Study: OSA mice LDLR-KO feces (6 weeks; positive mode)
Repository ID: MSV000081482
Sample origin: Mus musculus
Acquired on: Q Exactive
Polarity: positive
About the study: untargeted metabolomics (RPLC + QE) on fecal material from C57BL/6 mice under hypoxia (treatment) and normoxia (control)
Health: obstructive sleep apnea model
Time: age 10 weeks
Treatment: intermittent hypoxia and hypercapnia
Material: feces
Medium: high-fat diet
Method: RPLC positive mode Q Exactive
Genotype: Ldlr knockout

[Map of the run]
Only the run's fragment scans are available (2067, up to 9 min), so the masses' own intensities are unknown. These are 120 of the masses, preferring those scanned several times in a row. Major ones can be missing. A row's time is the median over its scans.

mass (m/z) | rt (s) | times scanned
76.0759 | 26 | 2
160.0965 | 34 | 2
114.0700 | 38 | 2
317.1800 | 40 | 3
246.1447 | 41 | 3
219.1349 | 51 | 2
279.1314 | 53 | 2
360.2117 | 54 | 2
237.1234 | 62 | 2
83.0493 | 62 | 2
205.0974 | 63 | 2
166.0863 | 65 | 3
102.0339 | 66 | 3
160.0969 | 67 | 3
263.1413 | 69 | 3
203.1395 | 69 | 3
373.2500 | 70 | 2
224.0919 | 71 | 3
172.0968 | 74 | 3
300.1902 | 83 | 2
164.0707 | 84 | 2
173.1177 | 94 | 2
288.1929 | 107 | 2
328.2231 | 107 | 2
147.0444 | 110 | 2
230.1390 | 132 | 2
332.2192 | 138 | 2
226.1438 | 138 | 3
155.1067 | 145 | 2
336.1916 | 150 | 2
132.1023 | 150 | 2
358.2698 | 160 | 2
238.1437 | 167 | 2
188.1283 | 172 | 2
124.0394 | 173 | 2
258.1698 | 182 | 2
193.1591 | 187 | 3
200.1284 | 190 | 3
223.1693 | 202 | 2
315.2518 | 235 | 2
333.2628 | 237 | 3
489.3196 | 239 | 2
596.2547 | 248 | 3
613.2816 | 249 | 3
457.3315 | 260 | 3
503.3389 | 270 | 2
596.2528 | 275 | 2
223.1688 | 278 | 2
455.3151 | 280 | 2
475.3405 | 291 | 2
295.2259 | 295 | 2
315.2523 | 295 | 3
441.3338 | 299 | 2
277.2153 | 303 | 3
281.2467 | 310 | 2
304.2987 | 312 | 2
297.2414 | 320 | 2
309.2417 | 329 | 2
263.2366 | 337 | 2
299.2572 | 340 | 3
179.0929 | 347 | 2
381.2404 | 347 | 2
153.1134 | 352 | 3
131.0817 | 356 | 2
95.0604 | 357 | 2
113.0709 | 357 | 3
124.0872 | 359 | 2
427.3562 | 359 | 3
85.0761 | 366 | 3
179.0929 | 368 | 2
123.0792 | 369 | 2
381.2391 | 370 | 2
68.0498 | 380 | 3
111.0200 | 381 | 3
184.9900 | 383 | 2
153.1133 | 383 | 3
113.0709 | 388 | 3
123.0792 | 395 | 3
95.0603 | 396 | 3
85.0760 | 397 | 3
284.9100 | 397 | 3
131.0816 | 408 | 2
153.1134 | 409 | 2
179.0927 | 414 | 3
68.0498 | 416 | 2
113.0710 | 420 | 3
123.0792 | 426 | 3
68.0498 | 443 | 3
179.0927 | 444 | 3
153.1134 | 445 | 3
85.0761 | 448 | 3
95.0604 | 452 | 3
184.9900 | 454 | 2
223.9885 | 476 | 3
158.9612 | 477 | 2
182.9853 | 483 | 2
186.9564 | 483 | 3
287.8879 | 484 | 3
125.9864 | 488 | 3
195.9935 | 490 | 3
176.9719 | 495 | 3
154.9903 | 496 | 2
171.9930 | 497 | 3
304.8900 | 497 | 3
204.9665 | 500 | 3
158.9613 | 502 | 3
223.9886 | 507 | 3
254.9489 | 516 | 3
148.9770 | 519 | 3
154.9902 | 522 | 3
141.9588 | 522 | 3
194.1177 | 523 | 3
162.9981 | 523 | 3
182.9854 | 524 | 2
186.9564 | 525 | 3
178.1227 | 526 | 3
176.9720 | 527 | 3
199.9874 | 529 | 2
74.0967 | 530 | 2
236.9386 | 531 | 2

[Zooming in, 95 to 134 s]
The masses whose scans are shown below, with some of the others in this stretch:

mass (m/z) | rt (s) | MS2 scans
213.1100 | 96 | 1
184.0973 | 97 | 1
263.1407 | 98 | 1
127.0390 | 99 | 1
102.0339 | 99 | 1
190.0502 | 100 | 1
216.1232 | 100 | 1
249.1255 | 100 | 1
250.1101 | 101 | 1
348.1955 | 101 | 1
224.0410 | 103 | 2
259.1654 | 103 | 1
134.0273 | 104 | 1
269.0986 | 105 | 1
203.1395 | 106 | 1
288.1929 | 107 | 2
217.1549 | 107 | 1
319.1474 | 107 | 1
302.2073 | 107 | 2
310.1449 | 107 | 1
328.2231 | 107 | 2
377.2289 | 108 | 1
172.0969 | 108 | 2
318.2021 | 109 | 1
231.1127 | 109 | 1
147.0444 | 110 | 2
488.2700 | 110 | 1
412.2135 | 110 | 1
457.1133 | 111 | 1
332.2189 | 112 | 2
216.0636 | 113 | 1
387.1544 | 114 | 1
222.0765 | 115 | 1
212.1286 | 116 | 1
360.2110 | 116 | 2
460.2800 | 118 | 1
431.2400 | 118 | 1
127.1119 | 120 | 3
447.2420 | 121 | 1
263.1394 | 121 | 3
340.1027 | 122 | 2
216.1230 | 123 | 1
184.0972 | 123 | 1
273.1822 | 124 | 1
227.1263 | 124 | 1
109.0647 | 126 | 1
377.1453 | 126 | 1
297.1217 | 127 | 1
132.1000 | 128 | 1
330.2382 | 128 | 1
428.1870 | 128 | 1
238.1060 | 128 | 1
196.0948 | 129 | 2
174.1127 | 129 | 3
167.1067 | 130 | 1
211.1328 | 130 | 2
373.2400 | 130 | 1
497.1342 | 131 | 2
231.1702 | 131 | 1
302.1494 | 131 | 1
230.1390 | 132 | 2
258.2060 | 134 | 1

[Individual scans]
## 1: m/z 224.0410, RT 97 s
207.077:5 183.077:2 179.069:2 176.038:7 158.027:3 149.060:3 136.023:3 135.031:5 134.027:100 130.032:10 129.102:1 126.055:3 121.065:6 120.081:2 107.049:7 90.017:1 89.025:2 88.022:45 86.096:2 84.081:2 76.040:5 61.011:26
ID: [M+H]+ of C7H13NO3S2; best candidate, uncertain: 2-acetamido-3-(methylsulfanylmethylsulfanyl)propanoic acid, CSCSCC(NC(C)=O)C(=O)O.
Ranked candidates for C7H13NO3S2 [M+H]+: 2-acetamido-3-(methylsulfanylmethylsulfanyl)propanoic acid, CSCSCC(NC(C)=O)C(=O)O (0.67); other (0.33)
Annotated peaks: 61.011 = C2H5S+; 76.040 = C2H6NO2+; 88.022 = C3H6NS+; 107.049 = C7H7O+; 130.032 = C5H8NOS+; 134.027 = C4H8NO2S+; 176.038 = C6H10NO3S+

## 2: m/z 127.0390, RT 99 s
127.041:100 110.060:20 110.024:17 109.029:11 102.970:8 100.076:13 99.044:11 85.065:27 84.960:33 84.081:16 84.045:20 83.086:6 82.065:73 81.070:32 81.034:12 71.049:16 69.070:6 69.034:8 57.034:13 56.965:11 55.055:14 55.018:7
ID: Losses from the precursor: H2O to 109.029, CO to 99.044, CH2O2 to 81.034. Fragments with one fitting formula: 57.034 C3H5O+, 55.055 C4H7+, 55.018 C3H3O+.

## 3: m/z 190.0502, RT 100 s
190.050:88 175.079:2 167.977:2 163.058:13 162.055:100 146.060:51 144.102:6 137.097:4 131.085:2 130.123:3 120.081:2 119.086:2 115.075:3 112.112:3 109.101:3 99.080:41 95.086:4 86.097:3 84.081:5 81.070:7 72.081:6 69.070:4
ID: Likely formula C10H7NO3 ([M+H]+, ion C10H8NO3+).
Annotated peaks: 146.060 = C9H8NO+; 162.055 = C9H8NO2+; 190.050 = C10H8NO3+ precursor

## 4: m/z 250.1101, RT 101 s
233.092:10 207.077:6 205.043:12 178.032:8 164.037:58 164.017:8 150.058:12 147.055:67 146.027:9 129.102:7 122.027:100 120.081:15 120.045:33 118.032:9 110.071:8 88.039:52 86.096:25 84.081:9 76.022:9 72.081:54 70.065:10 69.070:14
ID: Best ion formula, uncertain: C10H20NO4S+.
Ranked candidates for C10H19NO4S [M+H]+: N-acetylfelinine*, CC(=O)NC(CSC(C)(C)CCO)C(=O)O (0.44); other (0.56)
Annotated peaks: 69.070 = C5H9+; 70.065 = C4H8N+; 72.081 = C4H10N+; 76.022 = C2H6NS+; 84.081 = C5H10N+; 86.096 = C5H12N+; 88.039 = C3H6NO2+; 118.032 = C4H8NOS+; 120.045 = C7H6NO+; 120.081 = C8H10N+; 122.027 = C3H8NO2S+; 146.027 = C5H8NO2S+; 150.058 = C5H12NO2S+; 164.037 = C5H10NO3S+

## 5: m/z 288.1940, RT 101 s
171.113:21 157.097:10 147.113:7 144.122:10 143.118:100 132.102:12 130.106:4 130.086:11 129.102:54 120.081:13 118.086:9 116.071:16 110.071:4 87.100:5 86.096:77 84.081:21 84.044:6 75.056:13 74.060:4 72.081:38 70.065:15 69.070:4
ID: Likely formula C13H25N3O4 ([M+H]+, ion C13H26N3O4+).
Ranked candidates for C13H25N3O4 [M+H]+: Gly-Ile-Val, CCC(C)C(NC(=O)CN)C(=O)NC(C(=O)O)C(C)C (0.23); Gly-Leu-Val, CC(C)CC(NC(=O)CN)C(=O)NC(C(=O)O)C(C)C (0.07); other (0.70)
Annotated peaks: 69.070 = C5H9+; 70.065 = C4H8N+; 72.081 = C4H10N+; 75.056 = C2H7N2O+; 84.044 = C4H6NO+; 84.081 = C5H10N+; 86.096 = C5H12N+; 110.071 = C5H8N3+; 116.071 = C5H10NO2+; 118.086 = C5H12NO2+; 120.081 = C8H10N+; 129.102 = C6H13N2O+; 130.086 = C6H12NO2+; 132.102 = C6H14NO2+; 143.118 = C7H15N2O+; 147.113 = C6H15N2O2+; 157.097 = C7H13N2O2+; 171.113 = C8H15N2O2+

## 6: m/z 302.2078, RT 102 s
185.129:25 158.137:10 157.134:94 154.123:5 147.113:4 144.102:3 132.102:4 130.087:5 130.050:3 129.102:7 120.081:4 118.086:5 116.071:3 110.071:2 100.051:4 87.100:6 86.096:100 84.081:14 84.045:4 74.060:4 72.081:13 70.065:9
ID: Likely formula C14H27N3O4 ([M+H]+, ion C14H28N3O4+).
Ranked candidates for C14H27N3O4 [M+H]+: Ala-Ile-Val, CCC(C)C(NC(=O)C(C)N)C(=O)NC(C(=O)O)C(C)C (0.11); Ala-Leu-Val, CC(C)CC(NC(=O)C(C)N)C(=O)NC(C(=O)O)C(C)C (0.05); other (0.84)
Annotated peaks: 70.065 = C4H8N+; 72.081 = C4H10N+; 84.045 = C4H6NO+; 84.081 = C5H10N+; 86.096 = C5H12N+; 100.051 = C3H6N3O+; 118.086 = C5H12NO2+; 129.102 = C6H13N2O+; 130.087 = C6H12NO2+; 154.123 = C9H16NO+; 157.134 = C8H17N2O+; 185.129 = C9H17N2O2+

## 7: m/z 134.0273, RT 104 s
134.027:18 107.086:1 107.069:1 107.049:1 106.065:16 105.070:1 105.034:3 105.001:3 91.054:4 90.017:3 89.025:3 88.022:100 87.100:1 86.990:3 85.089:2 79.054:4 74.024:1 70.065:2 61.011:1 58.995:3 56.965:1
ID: Losses from the precursor: CH2O2 to 88.022. Ranked ion formulas (unconfirmed): C4H8NO2S+, score 0.66. The first would be C4H7NO2S as [M+H]+. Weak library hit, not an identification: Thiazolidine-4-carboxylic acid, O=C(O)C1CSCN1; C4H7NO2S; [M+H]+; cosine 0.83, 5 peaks.

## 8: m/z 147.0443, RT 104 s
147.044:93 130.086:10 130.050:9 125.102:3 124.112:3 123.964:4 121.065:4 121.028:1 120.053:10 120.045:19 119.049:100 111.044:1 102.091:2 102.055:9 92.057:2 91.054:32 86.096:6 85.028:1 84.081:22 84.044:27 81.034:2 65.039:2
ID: Losses from the precursor: CO to 119.049. Fragments with one fitting formula: 91.054 C7H7+, 84.081 C5H10N+, 84.044 C4H6NO+. Often a marker: 91.054 (benzyl or tropylium), 84.081 (lysine or pipecolate immonium), 84.044 (glutamate or glutamine fragment); isomers are possible.

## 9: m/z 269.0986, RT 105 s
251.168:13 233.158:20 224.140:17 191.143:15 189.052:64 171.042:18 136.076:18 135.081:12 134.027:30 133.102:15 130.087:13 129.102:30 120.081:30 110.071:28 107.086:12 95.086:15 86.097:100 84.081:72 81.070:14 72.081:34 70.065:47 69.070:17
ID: Fragments with one fitting formula: 107.086 C8H11+, 95.086 C7H11+, 81.070 C6H9+, 69.070 C5H9+.

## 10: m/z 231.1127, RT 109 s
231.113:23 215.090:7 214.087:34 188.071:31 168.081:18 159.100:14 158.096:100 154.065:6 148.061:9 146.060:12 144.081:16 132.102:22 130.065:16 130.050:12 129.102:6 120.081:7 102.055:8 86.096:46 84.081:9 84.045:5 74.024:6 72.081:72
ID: Likely Tetrahydroharman-3-carboxylic acid, CC1NC(C(=O)O)Cc2c1[nH]c1ccccc21 (C13H14N2O2, [M+H]+).
Ranked candidates for C13H14N2O2 [M+H]+: Tetrahydroharman-3-carboxylic acid, CC1NC(C(=O)O)Cc2c1[nH]c1ccccc21 (0.89); other (0.11)
Annotated peaks: 72.081 = C4H10N+; 74.024 = C2H4NO2+; 84.045 = C4H6NO+; 84.081 = C5H10N+; 102.055 = C4H8NO2+; 120.081 = C8H10N+; 130.065 = C9H8N+ indolylmethyl (quinolinium); 144.081 = C10H10N+; 146.060 = C9H8NO+; 154.065 = C11H8N+; 158.096 = C11H12N+; 168.081 = C12H10N+; 188.071 = C11H10NO2+; 214.087 = C13H12NO2+; 231.113 = C13H15N2O2+ precursor

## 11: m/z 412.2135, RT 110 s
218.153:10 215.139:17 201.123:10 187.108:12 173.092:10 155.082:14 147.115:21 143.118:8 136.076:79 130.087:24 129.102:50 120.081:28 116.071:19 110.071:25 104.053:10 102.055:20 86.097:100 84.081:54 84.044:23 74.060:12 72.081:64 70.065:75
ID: Fragments with one fitting formula: 120.081 C8H10N+, 116.071 C5H10NO2+, 102.055 C4H8NO2+, 86.097 C5H12N+, 84.081 C5H10N+, 84.044 C4H6NO+, 74.060 C3H8NO+, 72.081 C4H10N+, 70.065 C4H8N+. Often a marker: 120.081 (phenylalanine immonium), 86.097 (leucine or isoleucine immonium), 84.081 (lysine or pipecolate immonium); isomers are possible.

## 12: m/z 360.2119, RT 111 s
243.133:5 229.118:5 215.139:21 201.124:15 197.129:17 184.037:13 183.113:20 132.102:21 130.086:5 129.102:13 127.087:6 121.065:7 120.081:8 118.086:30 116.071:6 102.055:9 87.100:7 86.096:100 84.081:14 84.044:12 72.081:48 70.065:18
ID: [M+H]+ of C16H29N3O6; a weak lead is Glu-Val-Ile, CCC(C)C(NC(=O)C(NC(=O)C(N)CCC(=O)O)C(C)C)C(=O)O or something close to it.
Ranked candidates for C16H29N3O6 [M+H]+: Glu-Val-Ile, CCC(C)C(NC(=O)C(NC(=O)C(N)CCC(=O)O)C(C)C)C(=O)O (0.25); Glu-Val-Leu, CC(C)CC(NC(=O)C(NC(=O)C(N)CCC(=O)O)C(C)C)C(=O)O (0.13); other (0.62)
Annotated peaks: 70.065 = C4H8N+; 72.081 = C4H10N+; 84.044 = C4H6NO+; 84.081 = C5H10N+; 86.096 = C5H12N+; 102.055 = C4H8NO2+; 116.071 = C5H10NO2+; 118.086 = C5H12NO2+; 120.081 = C8H10N+; 121.065 = C8H9O+; 127.087 = C6H11N2O+; 129.102 = C6H13N2O+; 130.086 = C6H12NO2+; 132.102 = C6H14NO2+; 183.113 = C9H15N2O2+; 197.129 = C10H17N2O2+; 201.124 = C9H17N2O3+; 215.139 = C10H19N2O3+; 229.118 = C10H17N2O4+; 243.133 = C11H19N2O4+

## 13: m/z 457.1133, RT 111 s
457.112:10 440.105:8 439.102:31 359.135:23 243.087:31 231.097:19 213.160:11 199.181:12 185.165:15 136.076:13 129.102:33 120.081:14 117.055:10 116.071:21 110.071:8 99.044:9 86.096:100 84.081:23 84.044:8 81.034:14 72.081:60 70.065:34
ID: [M+H]+ of C17H21N4O9P; best candidate, uncertain: flavin mononucleotide, Cc1cc2nc3c(O)nc(=O)nc-3n(CC(O)C(O)C(O)COP(=O)(O)O)c2cc1C.
Ranked candidates for C17H21N4O9P [M+H]+: flavin mononucleotide, Cc1cc2nc3c(O)nc(=O)nc-3n(CC(O)C(O)C(O)COP(=O)(O)O)c2cc1C (0.55); Cc1cc2nc3c(=O)[nH]c(=O)nc-3n(CC(O)C(OP(=O)(O)O)C(O)CO)c2cc1C (0.11); Cc1cc2nc3c(=O)[nH]c(=O)nc-3n(CC(O)C(O)C(CO)OP(=O)(O)O)c2cc1C (0.07); Cc1ccc2c(nc3c(=O)[nH]c(=O)nc-3n2CC(O)C(O)C(O)COP(=O)(O)O)c1C (0.06); Cc1cc2nc3c(=O)n(P(=O)(O)O)c(=O)nc-3n(CC(O)C(O)C(O)CO)c2cc1C (0.05); other (0.16)
Annotated peaks: 70.065 = C4H8N+; 72.081 = C4H10N+; 81.034 = C5H5O+; 84.044 = C4H6NO+; 84.081 = C5H10N+; 86.096 = C5H12N+; 99.044 = C5H7O2+; 110.071 = C5H8N3+; 116.071 = C5H10NO2+; 117.055 = C5H9O3+; 120.081 = C8H10N+; 129.102 = C6H13N2O+; 136.076 = C8H10NO+; 231.097 = C9H15N2O5+; 359.135 = C17H19N4O5+; 439.102 = C17H20N4O8P+; 457.112 = C17H22N4O9P+ precursor

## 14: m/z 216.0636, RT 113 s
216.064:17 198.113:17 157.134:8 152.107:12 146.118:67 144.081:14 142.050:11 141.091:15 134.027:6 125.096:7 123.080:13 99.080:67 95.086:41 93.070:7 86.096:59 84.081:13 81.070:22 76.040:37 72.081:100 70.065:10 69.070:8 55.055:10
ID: Best ion formula, uncertain: C10H11NNaO3+. This ion alone may not settle the call.

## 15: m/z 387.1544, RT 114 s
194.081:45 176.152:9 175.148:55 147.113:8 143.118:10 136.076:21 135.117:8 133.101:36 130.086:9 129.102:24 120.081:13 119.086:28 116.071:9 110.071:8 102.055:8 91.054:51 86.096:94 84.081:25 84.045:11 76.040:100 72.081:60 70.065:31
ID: Fragments with one fitting formula: 135.117 C10H15+, 133.101 C10H13+, 120.081 C8H10N+, 119.086 C9H11+, 116.071 C5H10NO2+, 102.055 C4H8NO2+, 91.054 C7H7+, 86.096 C5H12N+, 84.081 C5H10N+, 84.045 C4H6NO+, 76.040 C2H6NO2+, 72.081 C4H10N+, 70.065 C4H8N+. Often a marker: 91.054 (benzyl or tropylium), 86.096 (leucine or isoleucine immonium), 84.081 (lysine or pipecolate immonium); isomers are possible. Ranked ion formulas (unconfirmed): C20H23N2O6+, score 0.48. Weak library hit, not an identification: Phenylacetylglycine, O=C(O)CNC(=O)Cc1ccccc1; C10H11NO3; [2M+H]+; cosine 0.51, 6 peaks.

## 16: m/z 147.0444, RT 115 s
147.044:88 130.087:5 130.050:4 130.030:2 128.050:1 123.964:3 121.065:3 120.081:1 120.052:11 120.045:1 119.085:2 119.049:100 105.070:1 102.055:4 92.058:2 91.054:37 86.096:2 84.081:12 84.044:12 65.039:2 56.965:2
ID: Losses from the precursor: CO to 119.049. Fragments with one fitting formula: 91.054 C7H7+, 84.081 C5H10N+, 84.044 C4H6NO+. Often a marker: 91.054 (benzyl or tropylium); isomers are possible.

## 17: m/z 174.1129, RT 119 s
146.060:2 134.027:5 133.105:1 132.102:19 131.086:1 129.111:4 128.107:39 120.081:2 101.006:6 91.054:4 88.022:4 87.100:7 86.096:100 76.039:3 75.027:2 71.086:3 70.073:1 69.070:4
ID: [M+H]+ of N-acetyl-l-leucine (C8H15NO3); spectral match. CC(=O)NC(CC(C)C)C(=O)O Alternative with the same formula: N-Acetyl-D-allo-isoleucine (CCC(C)C(NC(C)=O)C(=O)O).
Annotated peaks: 86.096 = C5H12N+; 128.107 = C7H14NO+; 132.102 = C6H14NO2+

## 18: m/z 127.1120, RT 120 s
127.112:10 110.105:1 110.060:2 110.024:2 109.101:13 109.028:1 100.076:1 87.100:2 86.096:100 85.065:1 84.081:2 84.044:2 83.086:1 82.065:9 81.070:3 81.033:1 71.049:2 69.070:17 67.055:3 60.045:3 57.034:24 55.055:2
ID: Losses from the precursor: H2O to 109.101. Fragments with one fitting formula: 109.101 C8H13+, 86.096 C5H12N+, 82.065 C5H8N+, 69.070 C5H9+, 57.034 C3H5O+. Often a marker: 86.096 (leucine or isoleucine immonium); isomers are possible.

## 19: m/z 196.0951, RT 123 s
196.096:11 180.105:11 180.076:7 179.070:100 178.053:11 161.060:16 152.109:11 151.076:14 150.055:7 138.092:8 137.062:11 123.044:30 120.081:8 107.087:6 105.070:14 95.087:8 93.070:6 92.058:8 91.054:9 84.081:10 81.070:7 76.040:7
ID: Appears at about the same time as scan 17, and the two masses fit one molecule, C8H15NO3, as [M+H]+ there and [M+Na]+ here. The ion is then C8H15NNaO3+.

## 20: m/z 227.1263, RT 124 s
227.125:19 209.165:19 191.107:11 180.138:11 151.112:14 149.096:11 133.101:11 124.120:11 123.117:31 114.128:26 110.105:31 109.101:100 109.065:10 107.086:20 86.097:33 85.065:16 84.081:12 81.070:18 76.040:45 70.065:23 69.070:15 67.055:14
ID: Fragments with one fitting formula: 133.101 C10H13+, 123.117 C9H15+, 109.101 C8H13+, 107.086 C8H11+, 86.097 C5H12N+, 84.081 C5H10N+, 81.070 C6H9+, 76.040 C2H6NO2+, 70.065 C4H8N+, 69.070 C5H9+, 67.055 C5H7+. Often a marker: 86.097 (leucine or isoleucine immonium), 70.065 (proline immonium); isomers are possible.

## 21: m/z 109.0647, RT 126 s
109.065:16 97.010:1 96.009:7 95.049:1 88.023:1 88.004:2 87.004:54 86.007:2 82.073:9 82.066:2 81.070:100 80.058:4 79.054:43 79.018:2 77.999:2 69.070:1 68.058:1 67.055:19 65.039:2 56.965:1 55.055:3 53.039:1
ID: Best ion formula, uncertain: C7H9O+. Possibly formed in the source.
Annotated peaks: 67.055 = C5H7+; 79.054 = C6H7+; 81.070 = C6H9+; 109.065 = C7H9O+ precursor

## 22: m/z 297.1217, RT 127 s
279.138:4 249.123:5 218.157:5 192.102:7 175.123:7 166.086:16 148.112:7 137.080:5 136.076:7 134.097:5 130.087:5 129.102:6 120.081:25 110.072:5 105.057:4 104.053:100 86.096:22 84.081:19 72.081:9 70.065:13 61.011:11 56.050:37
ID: Fragments with one fitting formula: 148.112 C10H14N+, 134.097 C9H12N+, 120.081 C8H10N+, 86.096 C5H12N+, 84.081 C5H10N+, 72.081 C4H10N+, 70.065 C4H8N+, 56.050 C3H6N+. Often a marker: 120.081 (phenylalanine immonium), 86.096 (leucine or isoleucine immonium), 84.081 (lysine or pipecolate immonium); isomers are possible.

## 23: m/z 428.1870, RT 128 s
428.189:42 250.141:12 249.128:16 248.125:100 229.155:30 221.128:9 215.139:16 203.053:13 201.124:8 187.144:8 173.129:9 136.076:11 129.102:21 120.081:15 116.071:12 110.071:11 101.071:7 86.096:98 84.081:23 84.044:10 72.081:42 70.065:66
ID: Losses from the precursor: C6H12O6 to 248.125. Fragments with one fitting formula: 120.081 C8H10N+, 116.071 C5H10NO2+, 101.071 C4H9N2O+, 86.096 C5H12N+, 84.081 C5H10N+, 84.044 C4H6NO+, 72.081 C4H10N+, 70.065 C4H8N+. Often a marker: 120.081 (phenylalanine immonium), 86.096 (leucine or isoleucine immonium), 84.081 (lysine or pipecolate immonium); isomers are possible. Ranked ion formulas (unconfirmed): C15H30N3O11+, score 0.11.

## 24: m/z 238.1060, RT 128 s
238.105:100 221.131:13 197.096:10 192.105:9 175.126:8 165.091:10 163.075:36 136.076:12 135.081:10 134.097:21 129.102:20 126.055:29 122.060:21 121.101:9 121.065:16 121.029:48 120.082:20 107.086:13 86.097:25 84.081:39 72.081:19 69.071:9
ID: Losses from the precursor: C2H5NO2 to 163.075. Ranked ion formulas (unconfirmed): C12H16NO4+, score 0.59. The first would be C12H15NO4 as [M+H]+. If C12H16NO4+: fragment formulas: 165.091 C10H13O2+, 163.075 C10H11O2+, 136.076 C8H10NO+, 135.081 C9H11O+, 134.097 C9H12N+, 126.055 C6H8NO2+, 122.060 C7H8NO+, 121.065 C8H9O+, 121.029 C7H5O2+, 107.086 C8H11+, 86.097 C5H12N+, 84.081 C5H10N+, 72.081 C4H10N+, 69.071 C5H9+.

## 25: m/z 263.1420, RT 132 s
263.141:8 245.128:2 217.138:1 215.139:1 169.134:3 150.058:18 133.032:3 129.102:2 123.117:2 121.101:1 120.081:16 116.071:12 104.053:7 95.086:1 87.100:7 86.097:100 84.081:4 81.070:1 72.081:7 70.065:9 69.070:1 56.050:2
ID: Likely formula C11H22N2O3S ([M+H]+, ion C11H23N2O3S+).
Ranked candidates for C11H22N2O3S [M+H]+: Leu-met, CSCCC(NC(=O)C(N)CC(C)C)C(=O)O (0.17); H-Ile-Met-OH, CCC(C)C(N)C(=O)NC(CCSC)C(=O)O (0.07); other (0.76)
Annotated peaks: 70.065 = C4H8N+; 72.081 = C4H10N+; 84.081 = C5H10N+; 86.097 = C5H12N+; 104.053 = C4H10NS+; 116.071 = C5H10NO2+; 120.081 = C8H10N+; 150.058 = C5H12NO2S+; 263.141 = C11H23N2O3S+ precursor

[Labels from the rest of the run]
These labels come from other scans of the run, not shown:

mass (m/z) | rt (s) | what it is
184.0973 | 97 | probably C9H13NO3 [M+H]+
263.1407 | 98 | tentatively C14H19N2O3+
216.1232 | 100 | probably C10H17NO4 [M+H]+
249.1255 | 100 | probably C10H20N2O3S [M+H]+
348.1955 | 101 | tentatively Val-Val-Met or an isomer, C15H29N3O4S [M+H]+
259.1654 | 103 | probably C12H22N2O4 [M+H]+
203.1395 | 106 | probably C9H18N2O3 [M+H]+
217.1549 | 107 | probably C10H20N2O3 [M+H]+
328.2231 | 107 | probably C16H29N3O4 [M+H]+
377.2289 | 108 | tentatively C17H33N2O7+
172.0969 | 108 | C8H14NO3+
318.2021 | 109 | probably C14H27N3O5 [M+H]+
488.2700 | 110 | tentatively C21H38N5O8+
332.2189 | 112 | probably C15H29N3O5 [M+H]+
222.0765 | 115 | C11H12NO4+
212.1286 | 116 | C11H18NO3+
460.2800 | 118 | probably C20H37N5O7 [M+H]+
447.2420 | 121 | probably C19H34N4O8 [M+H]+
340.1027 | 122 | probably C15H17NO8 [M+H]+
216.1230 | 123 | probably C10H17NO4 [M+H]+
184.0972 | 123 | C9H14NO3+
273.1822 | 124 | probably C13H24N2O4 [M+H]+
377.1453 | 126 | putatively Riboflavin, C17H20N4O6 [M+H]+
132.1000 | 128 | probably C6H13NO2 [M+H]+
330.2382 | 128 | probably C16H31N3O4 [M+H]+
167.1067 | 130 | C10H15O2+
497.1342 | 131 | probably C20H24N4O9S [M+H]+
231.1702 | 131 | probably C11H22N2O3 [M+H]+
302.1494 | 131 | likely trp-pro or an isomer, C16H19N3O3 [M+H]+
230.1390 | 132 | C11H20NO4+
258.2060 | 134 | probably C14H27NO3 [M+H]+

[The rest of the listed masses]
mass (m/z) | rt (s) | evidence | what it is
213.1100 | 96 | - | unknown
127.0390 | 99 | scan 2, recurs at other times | unknown (perhaps background, or a peak's tail)
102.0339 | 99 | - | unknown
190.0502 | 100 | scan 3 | probably C10H7NO3 [M+H]+
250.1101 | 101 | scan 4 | tentatively C10H20NO4S+
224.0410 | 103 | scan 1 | tentatively 2-acetamido-3-(methylsulfanylmethylsulfanyl)propanoic acid, C7H13NO3S2 [M+H]+
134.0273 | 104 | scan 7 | unknown
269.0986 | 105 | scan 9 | unknown
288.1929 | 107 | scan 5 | probably C13H25N3O4 [M+H]+
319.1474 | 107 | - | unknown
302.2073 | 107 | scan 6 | probably C14H27N3O4 [M+H]+
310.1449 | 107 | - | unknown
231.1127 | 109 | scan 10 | likely Tetrahydroharman-3-carboxylic acid, C13H14N2O2 [M+H]+
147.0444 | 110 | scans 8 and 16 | unknown
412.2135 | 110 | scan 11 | unknown
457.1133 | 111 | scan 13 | tentatively flavin mononucleotide, C17H21N4O9P [M+H]+
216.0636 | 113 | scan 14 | tentatively C10H11NNaO3+
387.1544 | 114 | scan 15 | unknown
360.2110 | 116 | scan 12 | tentatively Glu-Val-Ile or an isomer, C16H29N3O6 [M+H]+
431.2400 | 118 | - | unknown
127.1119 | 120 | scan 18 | unknown
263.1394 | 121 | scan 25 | probably C11H22N2O3S [M+H]+
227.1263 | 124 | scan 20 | unknown
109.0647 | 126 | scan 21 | tentatively C7H9O+
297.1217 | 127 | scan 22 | unknown
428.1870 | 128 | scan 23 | unknown
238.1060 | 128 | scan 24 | unknown
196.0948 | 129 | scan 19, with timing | probably [M+Na]+ of the molecule that gives 174.1127 (putatively N-acetyl-l-leucine or an isomer)
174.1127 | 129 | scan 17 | putatively N-acetyl-l-leucine or an isomer, C8H15NO3 [M+H]+
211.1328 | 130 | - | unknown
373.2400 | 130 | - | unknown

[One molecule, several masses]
- At 129 s, 2 masses probably come from one molecule, putatively N-acetyl-l-leucine or an isomer (C8H15NO3): 174.1127 [M+H]+ and 196.0948 [M+Na]+.